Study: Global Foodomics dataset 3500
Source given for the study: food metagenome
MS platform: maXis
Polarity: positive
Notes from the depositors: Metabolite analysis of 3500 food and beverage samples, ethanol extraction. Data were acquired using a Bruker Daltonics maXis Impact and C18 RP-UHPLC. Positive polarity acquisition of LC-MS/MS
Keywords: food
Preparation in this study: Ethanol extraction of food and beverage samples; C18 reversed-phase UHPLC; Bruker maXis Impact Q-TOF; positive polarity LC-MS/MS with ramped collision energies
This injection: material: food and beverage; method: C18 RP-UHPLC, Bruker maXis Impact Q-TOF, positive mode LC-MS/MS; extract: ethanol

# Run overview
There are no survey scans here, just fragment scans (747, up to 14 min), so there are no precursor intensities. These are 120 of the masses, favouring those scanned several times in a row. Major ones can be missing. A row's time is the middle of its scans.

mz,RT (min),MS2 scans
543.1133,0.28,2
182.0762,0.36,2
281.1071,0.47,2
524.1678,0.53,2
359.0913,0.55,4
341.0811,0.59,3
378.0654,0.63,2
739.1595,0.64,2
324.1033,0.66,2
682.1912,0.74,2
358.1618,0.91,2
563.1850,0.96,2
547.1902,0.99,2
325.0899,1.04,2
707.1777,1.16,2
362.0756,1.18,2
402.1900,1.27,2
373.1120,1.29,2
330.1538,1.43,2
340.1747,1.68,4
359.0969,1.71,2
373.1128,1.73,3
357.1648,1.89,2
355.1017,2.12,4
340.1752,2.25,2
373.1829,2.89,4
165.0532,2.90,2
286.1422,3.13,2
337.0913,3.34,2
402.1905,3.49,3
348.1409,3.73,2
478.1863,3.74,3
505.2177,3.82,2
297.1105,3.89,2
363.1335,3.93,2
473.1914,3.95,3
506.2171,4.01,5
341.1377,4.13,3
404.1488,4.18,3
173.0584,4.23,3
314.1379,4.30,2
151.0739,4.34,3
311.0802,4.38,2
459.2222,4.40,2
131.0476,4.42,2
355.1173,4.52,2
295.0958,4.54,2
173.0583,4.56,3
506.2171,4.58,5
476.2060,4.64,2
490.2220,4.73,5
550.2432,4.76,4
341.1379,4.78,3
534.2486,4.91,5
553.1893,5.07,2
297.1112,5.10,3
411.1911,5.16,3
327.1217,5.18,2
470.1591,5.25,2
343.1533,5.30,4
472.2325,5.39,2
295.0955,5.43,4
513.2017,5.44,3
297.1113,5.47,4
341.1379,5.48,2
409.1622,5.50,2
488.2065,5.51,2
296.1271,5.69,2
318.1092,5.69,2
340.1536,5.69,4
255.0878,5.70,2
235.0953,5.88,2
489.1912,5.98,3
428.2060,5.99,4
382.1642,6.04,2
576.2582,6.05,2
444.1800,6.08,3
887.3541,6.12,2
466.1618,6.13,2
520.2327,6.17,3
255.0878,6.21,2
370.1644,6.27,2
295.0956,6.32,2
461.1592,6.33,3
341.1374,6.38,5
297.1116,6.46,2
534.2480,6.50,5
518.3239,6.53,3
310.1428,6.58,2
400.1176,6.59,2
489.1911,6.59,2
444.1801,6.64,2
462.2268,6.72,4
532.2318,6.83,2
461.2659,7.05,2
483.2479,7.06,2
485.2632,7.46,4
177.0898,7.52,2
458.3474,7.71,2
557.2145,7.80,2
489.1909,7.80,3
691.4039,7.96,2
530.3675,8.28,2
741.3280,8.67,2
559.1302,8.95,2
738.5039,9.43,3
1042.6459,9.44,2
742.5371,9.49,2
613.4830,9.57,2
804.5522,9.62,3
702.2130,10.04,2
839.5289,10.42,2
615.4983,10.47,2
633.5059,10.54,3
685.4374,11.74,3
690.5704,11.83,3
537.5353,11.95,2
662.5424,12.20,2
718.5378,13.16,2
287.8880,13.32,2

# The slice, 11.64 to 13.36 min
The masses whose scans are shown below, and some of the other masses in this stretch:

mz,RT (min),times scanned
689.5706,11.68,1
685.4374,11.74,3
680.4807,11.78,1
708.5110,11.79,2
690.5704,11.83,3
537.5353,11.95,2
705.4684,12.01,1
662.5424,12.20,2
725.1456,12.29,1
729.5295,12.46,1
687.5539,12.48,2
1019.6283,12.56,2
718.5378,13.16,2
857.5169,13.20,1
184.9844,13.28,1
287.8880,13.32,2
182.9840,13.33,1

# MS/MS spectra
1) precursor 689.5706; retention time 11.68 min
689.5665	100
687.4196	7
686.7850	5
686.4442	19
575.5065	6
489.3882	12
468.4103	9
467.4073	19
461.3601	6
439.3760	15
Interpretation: Ion C41H78NaO6+, likely [M+Na]+ of C41H78O6; structure open. Class: Glycerolipids.
Annotated peaks:
461.3601 C27H50NaO4+
489.3882 C29H54NaO4+
689.5665 precursor

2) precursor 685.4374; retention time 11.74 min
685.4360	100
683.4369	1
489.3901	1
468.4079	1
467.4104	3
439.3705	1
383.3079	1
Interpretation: Tentative composition C42H63NaO4P+. This ion alone may not settle the call.

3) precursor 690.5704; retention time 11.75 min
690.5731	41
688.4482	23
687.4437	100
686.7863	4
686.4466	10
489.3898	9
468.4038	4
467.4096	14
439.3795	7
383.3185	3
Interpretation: Tentative composition C41H78NaO6+. What was isolated is the M+1 isotope of that ion.

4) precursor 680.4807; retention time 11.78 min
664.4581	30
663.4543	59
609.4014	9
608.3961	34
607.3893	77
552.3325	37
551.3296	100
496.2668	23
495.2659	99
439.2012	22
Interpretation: Tentative composition C42H67NO4P+. Class: Organic phosphoric acids and derivatives.
Annotated peaks:
439.2012 C26H32O4P+
495.2659 C30H40O4P+
607.3893 C38H56O4P+ loss of C4H11N
663.4543 C42H64O4P+ loss of NH3

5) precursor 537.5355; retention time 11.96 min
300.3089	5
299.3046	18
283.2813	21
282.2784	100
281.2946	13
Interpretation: [M+H]+ of C34H68N2O2; a weak lead is N-[2-(hexadecanoylamino)ethyl]hexadecanamide, CCCCCCCCCCCCCCCC(=O)NCCNC(=O)CCCCCCCCCCCCCCC or something close to it. Class: Fatty Acyls.
Annotated peaks:
281.2946 C18H37N2+
282.2784 C18H36NO+
299.3046 C18H39N2O+

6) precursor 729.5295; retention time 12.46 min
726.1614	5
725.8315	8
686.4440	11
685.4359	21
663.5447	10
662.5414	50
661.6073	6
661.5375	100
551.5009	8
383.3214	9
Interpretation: Tentative composition C41H76O8P+. What was isolated is the M+2 isotope of that ion.

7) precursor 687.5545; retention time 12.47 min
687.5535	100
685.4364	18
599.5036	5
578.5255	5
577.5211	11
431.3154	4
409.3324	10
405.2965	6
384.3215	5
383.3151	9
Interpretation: Ion formula C41H76NaO6+; adduct and structure open.

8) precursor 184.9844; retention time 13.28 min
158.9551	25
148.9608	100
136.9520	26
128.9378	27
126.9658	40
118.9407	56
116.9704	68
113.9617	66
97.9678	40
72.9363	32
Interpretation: Reads as inorganic or metal-containing ion.

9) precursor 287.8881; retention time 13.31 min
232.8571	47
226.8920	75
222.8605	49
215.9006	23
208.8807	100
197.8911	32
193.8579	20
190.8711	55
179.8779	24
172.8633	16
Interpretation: Reads as inorganic or metal-containing ion.

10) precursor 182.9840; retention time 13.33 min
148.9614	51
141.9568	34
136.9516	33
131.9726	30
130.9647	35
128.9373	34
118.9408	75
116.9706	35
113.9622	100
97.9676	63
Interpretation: Reads as inorganic or metal-containing ion.

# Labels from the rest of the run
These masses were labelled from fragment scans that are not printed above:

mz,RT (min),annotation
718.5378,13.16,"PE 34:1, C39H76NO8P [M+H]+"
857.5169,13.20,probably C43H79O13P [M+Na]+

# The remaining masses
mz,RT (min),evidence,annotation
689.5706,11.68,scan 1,probably C41H78O6 [M+Na]+
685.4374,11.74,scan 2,tentatively C42H63NaO4P+
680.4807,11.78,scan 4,tentatively C42H67NO4P+
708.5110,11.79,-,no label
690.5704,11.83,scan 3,perhaps an isotope peak of C41H78NaO6+
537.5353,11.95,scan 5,"tentatively N-[2-(hexadecanoylamino)ethyl]hexadecanamide or an isomer, C34H68N2O2 [M+H]+, usually a lab contaminant"
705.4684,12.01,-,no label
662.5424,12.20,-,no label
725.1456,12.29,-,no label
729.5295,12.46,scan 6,perhaps an isotope peak of C41H76O8P+
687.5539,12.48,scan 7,probably C41H76NaO6+
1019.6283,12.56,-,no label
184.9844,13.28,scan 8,probably an inorganic or metal-containing ion
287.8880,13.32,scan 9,probably an inorganic or metal-containing ion
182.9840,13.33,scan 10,probably an inorganic or metal-containing ion